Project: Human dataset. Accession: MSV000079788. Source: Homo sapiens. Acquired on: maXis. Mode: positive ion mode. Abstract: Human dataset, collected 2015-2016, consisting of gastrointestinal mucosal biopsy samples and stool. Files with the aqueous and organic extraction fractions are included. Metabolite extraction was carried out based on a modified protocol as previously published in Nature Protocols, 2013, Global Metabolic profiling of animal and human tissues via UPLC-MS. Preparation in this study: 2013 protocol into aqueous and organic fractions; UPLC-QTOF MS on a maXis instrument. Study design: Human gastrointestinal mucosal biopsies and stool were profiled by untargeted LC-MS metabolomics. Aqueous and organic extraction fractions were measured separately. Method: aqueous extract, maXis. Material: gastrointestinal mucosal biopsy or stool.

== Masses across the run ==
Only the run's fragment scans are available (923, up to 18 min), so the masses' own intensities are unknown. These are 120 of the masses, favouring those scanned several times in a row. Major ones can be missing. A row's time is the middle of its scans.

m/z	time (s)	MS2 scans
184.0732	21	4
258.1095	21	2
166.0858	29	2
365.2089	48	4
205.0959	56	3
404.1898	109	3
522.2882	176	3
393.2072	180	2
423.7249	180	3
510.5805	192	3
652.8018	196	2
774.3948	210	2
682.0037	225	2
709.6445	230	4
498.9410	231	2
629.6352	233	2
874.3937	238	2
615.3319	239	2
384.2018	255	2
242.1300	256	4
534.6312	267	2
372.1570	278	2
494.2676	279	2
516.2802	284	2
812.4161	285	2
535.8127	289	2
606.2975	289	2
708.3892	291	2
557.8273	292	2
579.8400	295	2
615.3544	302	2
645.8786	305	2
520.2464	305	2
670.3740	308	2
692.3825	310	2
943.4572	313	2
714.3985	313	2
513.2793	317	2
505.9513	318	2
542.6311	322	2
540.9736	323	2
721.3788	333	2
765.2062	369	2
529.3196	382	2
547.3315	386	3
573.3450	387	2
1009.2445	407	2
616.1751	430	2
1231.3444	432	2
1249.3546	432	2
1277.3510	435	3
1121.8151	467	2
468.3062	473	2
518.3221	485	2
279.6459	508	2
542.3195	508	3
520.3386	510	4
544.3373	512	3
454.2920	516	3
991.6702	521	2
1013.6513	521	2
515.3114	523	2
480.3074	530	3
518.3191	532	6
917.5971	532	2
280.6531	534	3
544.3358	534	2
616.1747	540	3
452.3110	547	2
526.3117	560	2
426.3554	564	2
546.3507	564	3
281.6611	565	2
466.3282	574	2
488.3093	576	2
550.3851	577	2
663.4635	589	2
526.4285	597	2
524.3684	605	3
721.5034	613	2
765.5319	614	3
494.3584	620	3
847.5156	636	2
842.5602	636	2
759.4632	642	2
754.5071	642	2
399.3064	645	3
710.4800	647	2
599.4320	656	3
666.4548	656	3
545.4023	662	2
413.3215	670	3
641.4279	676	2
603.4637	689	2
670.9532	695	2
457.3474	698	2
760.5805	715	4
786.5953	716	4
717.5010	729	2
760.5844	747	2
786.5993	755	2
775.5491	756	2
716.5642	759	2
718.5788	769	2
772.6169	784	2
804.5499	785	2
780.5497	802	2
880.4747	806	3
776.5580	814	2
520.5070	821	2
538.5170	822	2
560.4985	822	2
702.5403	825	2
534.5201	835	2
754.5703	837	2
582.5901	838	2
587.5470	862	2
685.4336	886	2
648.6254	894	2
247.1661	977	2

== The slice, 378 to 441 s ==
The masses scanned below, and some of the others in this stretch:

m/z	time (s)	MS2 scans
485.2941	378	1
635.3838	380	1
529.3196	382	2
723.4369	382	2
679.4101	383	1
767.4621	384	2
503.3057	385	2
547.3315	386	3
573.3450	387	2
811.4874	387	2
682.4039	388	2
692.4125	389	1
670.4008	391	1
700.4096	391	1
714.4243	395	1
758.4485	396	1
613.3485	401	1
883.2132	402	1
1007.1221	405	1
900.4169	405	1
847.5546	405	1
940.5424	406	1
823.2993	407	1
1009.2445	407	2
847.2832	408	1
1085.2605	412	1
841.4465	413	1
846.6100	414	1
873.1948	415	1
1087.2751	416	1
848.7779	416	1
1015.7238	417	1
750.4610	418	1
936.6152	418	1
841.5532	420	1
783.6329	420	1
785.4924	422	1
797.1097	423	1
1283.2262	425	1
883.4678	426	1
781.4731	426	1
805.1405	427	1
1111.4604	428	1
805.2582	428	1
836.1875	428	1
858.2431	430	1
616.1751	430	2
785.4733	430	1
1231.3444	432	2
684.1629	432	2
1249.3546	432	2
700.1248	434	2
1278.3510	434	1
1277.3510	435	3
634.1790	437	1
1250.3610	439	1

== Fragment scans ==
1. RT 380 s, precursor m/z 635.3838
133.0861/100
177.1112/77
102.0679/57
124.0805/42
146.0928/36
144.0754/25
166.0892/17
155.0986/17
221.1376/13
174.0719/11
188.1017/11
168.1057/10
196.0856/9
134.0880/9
[M+H]+ of C28H58O15; best candidate, uncertain: HO-PEG14-OH, OCCOCCOCCOCCOCCOCCOCCOCCOCCOCCOCCOCCOCCOCCO. Likely class: Organooxygen compounds.
Candidates for C28H58O15 [M+H]+, with the chance of each:
- 51% HO-PEG14-OH, OCCOCCOCCOCCOCCOCCOCCOCCOCCOCCOCCOCCOCCOCCO
- 49% not listed
Assigned peaks:
- 133.0861: C6H13O3+
- 177.1112: C8H17O4+
- 221.1376: C10H21O5+

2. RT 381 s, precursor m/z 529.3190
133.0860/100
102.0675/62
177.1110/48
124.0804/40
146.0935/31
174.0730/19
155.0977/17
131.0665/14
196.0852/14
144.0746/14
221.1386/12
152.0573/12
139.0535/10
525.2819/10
Ion formula probably C24H49O12+. This ion alone may not settle the call.
Assigned peaks:
- 133.0860: C6H13O3+
- 139.0535: C11H7+
- 177.1110: C8H17O4+
- 221.1386: C10H21O5+

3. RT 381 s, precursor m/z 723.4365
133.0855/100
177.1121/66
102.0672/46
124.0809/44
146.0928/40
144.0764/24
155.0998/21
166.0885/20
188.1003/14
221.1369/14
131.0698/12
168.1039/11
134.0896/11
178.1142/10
[M+H]+ of C32H66O17: HO-PEG16-OH, OCCOCCOCCOCCOCCOCCOCCOCCOCCOCCOCCOCCOCCOCCOCCOCCO, or an isomer much like it.
Candidates for C32H66O17 [M+H]+, with the chance of each:
- 44% HO-PEG16-OH, OCCOCCOCCOCCOCCOCCOCCOCCOCCOCCOCCOCCOCCOCCOCCOCCO
- 56% not listed
Assigned peaks:
- 131.0698: C6H11O3+
- 133.0855: C6H13O3+
- 177.1121: C8H17O4+
- 221.1369: C10H21O5+

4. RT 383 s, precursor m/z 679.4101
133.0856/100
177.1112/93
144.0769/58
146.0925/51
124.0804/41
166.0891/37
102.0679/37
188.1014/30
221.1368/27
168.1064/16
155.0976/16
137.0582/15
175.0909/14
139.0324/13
Ion formula probably C30H63O16+. A better scan would help confirm this.

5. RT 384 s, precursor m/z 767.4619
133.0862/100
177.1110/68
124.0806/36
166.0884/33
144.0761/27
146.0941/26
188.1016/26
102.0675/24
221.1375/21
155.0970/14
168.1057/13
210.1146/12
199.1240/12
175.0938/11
[M+H]+ of C34H70O18; best candidate, uncertain: HO-PEG17-OH, OCCOCCOCCOCCOCCOCCOCCOCCOCCOCCOCCOCCOCCOCCOCCOCCOCCO.
Candidates for C34H70O18 [M+H]+, with the chance of each:
- 58% HO-PEG17-OH, OCCOCCOCCOCCOCCOCCOCCOCCOCCOCCOCCOCCOCCOCCOCCOCCOCCO
- 42% not listed
Assigned peaks:
- 133.0862: C6H13O3+
- 177.1110: C8H17O4+
- 221.1375: C10H21O5+

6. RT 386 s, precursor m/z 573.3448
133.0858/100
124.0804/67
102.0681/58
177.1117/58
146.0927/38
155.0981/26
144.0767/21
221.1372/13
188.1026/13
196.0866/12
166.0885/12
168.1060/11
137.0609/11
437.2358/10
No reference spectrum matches. No formula scored well. Low-mass fragments fit 137.0609 C8H9O2+.

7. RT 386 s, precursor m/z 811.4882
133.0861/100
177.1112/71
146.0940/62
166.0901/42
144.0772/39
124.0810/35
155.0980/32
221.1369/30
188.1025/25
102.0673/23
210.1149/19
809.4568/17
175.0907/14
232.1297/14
Ion formula probably C36H75O19+.
Candidates for C36H74O19 [M+H]+, with the chance of each:
- 41% OCCOCCOCCOCCOCCOCCOCCOCCOCCOCCOCCOCCOCCOCCOCCOCCOCCOCCO
- 59% not listed
Assigned peaks:
- 133.0861: C6H13O3+
- 177.1112: C8H17O4+
- 221.1369: C10H21O5+

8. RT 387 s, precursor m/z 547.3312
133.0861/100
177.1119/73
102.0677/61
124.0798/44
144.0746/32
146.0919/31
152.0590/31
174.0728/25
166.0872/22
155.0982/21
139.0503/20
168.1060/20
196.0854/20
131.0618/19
[M+H]+ of C24H50O13; best candidate, uncertain: dodecaethylene glycol, OCCOCCOCCOCCOCCOCCOCCOCCOCCOCCOCCOCCO. Much of the strong signal is not assigned to this ion.

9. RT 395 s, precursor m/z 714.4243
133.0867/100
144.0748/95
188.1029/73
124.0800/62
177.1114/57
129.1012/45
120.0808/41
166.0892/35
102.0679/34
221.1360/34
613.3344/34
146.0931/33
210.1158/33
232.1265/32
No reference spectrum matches. No formula scored well. Low-mass fragments fit 133.0867 C6H13O3+, 120.0808 C8H10N+. Commonly read as 133.0867 (polyethylene glycol unit), 120.0808 (phenylalanine immonium), though other structures fit.

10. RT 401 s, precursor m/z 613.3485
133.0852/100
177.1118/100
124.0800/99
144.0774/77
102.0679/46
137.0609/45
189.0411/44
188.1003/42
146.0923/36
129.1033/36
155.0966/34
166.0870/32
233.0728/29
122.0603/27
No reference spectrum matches. No formula scored well. Low-mass fragments fit 137.0609 C8H9O2+, 129.1033 C6H13N2O+.

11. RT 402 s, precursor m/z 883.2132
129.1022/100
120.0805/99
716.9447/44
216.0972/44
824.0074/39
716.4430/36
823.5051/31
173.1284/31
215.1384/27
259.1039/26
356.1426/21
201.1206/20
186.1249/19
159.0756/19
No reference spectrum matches. No formula scored well. Low-mass fragments fit 120.0805 C8H10N+. Commonly read as 120.0805 (phenylalanine immonium), though other structures fit.

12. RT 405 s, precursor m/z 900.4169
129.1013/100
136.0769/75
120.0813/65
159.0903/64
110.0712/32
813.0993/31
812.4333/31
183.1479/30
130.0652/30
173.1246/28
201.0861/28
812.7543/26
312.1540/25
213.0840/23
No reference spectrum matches. No formula scored well. Low-mass fragments fit 136.0769 C8H10NO+, 130.0652 C9H8N+, 120.0813 C8H10N+. Commonly read as 136.0769 (tyrosine immonium), 130.0652 (indole methylene), 120.0813 (phenylalanine immonium), though other structures fit.

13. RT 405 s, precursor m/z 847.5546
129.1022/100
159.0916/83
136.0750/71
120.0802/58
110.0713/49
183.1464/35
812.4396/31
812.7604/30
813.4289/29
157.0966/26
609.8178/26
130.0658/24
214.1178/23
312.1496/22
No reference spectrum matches. No formula scored well. Low-mass fragments fit 159.0916 C10H11N2+, 130.0658 C9H8N+. Commonly read as 159.0916 (tryptophan immonium), 130.0658 (indole methylene), though other structures fit.

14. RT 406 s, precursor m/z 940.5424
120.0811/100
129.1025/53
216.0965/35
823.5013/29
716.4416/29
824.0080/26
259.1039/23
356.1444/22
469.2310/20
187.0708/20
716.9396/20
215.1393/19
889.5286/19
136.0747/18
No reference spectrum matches. No formula scored well. Low-mass fragments fit 120.0811 C8H10N+. Commonly read as 120.0811 (phenylalanine immonium), though other structures fit.

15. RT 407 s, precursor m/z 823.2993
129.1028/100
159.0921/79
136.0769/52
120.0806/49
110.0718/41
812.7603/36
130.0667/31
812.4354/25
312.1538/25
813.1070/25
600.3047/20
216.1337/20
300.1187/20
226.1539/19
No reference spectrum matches. No formula scored well. Low-mass fragments fit 136.0769 C8H10NO+, 120.0806 C8H10N+. Commonly read as 136.0769 (tyrosine immonium), 120.0806 (phenylalanine immonium), though other structures fit.

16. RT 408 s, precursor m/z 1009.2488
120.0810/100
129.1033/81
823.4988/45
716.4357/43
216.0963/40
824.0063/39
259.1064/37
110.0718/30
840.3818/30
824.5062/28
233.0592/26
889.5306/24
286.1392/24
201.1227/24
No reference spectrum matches. No formula scored well. Low-mass fragments fit 129.1033 C6H13N2O+, 120.0810 C8H10N+. Commonly read as 120.0810 (phenylalanine immonium), though other structures fit.

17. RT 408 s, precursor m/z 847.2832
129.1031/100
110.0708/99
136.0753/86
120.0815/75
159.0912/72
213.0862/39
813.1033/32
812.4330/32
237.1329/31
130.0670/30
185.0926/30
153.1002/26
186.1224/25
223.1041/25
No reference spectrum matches. No formula scored well. Low-mass fragments fit 129.1031 C6H13N2O+, 120.0815 C8H10N+. Commonly read as 120.0815 (phenylalanine immonium), though other structures fit.

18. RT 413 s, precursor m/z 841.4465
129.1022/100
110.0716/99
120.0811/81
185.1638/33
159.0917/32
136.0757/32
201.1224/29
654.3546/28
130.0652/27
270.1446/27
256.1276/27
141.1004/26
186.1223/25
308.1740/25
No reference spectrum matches. No formula scored well. Low-mass fragments fit 159.0917 C10H11N2+, 130.0652 C9H8N+, 120.0811 C8H10N+. Commonly read as 159.0917 (tryptophan immonium), 130.0652 (indole methylene), 120.0811 (phenylalanine immonium), though other structures fit.

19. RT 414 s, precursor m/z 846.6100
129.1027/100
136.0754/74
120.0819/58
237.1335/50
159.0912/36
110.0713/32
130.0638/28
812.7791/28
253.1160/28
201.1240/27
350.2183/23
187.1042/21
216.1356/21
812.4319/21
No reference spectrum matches. No formula scored well. Low-mass fragments fit 120.0819 C8H10N+. Commonly read as 120.0819 (phenylalanine immonium), though other structures fit.

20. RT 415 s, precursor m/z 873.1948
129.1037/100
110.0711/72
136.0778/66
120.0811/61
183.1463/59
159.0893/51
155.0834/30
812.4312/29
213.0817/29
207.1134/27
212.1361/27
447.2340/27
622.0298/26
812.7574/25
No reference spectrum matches. No formula scored well. Low-mass fragments fit 120.0811 C8H10N+. Commonly read as 120.0811 (phenylalanine immonium), though other structures fit.

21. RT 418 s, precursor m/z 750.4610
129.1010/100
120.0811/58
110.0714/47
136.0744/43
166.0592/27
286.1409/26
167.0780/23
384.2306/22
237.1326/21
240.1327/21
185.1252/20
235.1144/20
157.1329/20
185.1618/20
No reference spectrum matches. No formula scored well. Low-mass fragments fit 120.0811 C8H10N+. Commonly read as 120.0811 (phenylalanine immonium), though other structures fit.

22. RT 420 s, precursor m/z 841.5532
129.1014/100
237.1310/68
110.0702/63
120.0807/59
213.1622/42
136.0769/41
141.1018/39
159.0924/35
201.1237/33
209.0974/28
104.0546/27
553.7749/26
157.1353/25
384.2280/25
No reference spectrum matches. No formula scored well. Low-mass fragments fit 136.0769 C8H10NO+, 120.0807 C8H10N+. Commonly read as 136.0769 (tyrosine immonium), 120.0807 (phenylalanine immonium), though other structures fit.

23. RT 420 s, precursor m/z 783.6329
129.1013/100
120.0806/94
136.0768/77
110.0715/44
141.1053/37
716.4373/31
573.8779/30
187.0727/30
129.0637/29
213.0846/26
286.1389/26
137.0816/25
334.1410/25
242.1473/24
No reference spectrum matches. No formula scored well. Low-mass fragments fit 136.0768 C8H10NO+, 120.0806 C8H10N+. Commonly read as 136.0768 (tyrosine immonium), 120.0806 (phenylalanine immonium), though other structures fit.

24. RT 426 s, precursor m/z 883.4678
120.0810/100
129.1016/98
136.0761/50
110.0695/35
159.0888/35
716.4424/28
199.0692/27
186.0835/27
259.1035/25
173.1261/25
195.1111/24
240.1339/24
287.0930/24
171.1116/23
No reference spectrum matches. No formula scored well. Low-mass fragments fit 120.0810 C8H10N+. Commonly read as 120.0810 (phenylalanine immonium), though other structures fit.

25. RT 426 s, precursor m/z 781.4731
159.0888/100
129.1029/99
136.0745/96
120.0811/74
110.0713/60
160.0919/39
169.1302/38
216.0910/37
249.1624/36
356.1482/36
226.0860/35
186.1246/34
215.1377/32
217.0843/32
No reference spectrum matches. No formula scored well. Low-mass fragments fit 120.0811 C8H10N+. Commonly read as 120.0811 (phenylalanine immonium), though other structures fit.

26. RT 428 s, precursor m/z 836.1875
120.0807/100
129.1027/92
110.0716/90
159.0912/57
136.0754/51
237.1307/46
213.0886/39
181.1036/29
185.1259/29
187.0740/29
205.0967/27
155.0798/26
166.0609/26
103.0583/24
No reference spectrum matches. No formula scored well. Low-mass fragments fit 120.0807 C8H10N+. Commonly read as 120.0807 (phenylalanine immonium), though other structures fit.

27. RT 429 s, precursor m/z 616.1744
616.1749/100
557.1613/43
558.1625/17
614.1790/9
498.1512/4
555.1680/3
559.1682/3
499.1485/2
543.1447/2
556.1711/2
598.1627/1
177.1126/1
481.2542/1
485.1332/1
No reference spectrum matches. Tentative formulas, best first: C28H30N3O13+, score 0.22.

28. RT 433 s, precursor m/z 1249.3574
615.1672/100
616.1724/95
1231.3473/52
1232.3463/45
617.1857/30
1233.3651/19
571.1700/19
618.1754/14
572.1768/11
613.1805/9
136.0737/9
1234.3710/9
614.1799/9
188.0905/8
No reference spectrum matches. No formula scored well. Precursor loses H2O to 1231.3473.

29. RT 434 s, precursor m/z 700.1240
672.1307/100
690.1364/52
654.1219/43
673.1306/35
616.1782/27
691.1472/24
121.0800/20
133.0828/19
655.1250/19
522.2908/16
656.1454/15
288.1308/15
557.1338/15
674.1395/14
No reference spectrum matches. No formula scored well. Precursor loses CO to 672.1307, CH2O2 to 654.1219.

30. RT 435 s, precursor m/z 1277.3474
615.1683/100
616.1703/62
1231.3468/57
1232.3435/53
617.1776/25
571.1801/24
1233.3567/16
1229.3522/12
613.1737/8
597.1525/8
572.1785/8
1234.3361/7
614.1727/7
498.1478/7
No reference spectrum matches. No formula scored well. Precursor loses CH2O2 to 1231.3468, CH4S to 1229.3522.

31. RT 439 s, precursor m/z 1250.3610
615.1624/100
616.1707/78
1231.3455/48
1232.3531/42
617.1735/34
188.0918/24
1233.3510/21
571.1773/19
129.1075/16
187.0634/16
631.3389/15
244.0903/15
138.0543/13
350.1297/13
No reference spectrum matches. No formula scored well. Precursor loses H2O to 1232.3531.

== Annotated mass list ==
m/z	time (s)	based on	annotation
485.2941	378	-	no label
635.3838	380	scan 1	tentatively HO-PEG14-OH, C28H58O15 [M+H]+, usually a lab contaminant
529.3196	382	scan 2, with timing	probably [M+H-H2O]+ of the molecule that gives 547.3315 (tentatively dodecaethylene glycol), usually a lab contaminant
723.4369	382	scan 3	HO-PEG16-OH or an isomer, C32H66O17 [M+H]+, usually a lab contaminant
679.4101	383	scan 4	tentatively C30H63O16+
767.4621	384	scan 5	tentatively HO-PEG17-OH, C34H70O18 [M+H]+, usually a lab contaminant
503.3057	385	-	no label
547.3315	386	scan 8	tentatively dodecaethylene glycol, C24H50O13 [M+H]+ (the spectrum may be mixed), usually a lab contaminant
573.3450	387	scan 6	no label
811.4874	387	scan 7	tentatively C36H75O19+
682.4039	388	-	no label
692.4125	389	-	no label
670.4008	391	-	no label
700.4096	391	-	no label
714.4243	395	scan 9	no label
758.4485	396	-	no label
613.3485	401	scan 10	no label
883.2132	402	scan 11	no label
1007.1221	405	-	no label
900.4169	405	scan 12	no label
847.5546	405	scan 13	no label
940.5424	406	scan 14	no label
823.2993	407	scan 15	no label
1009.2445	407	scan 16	no label
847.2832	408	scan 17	no label
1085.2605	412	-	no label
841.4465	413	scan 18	no label
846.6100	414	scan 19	no label
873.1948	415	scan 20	no label
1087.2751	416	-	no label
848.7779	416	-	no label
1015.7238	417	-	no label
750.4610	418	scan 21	no label
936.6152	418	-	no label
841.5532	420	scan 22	no label
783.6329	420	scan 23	no label
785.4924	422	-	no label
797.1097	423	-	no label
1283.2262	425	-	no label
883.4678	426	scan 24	no label
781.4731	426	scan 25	no label
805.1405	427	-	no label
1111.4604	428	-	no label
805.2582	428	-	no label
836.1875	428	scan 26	no label
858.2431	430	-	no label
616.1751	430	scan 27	no label
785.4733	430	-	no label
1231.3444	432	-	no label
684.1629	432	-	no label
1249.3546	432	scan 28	no label
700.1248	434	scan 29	no label
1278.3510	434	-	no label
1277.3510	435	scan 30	no label
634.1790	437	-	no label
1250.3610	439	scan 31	no label

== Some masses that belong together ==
- At 386 s, 2 masses probably come from one molecule, tentatively dodecaethylene glycol (C24H50O13), usually a lab contaminant: 547.3315 [M+H]+ and 529.3196 [M+H-H2O]+.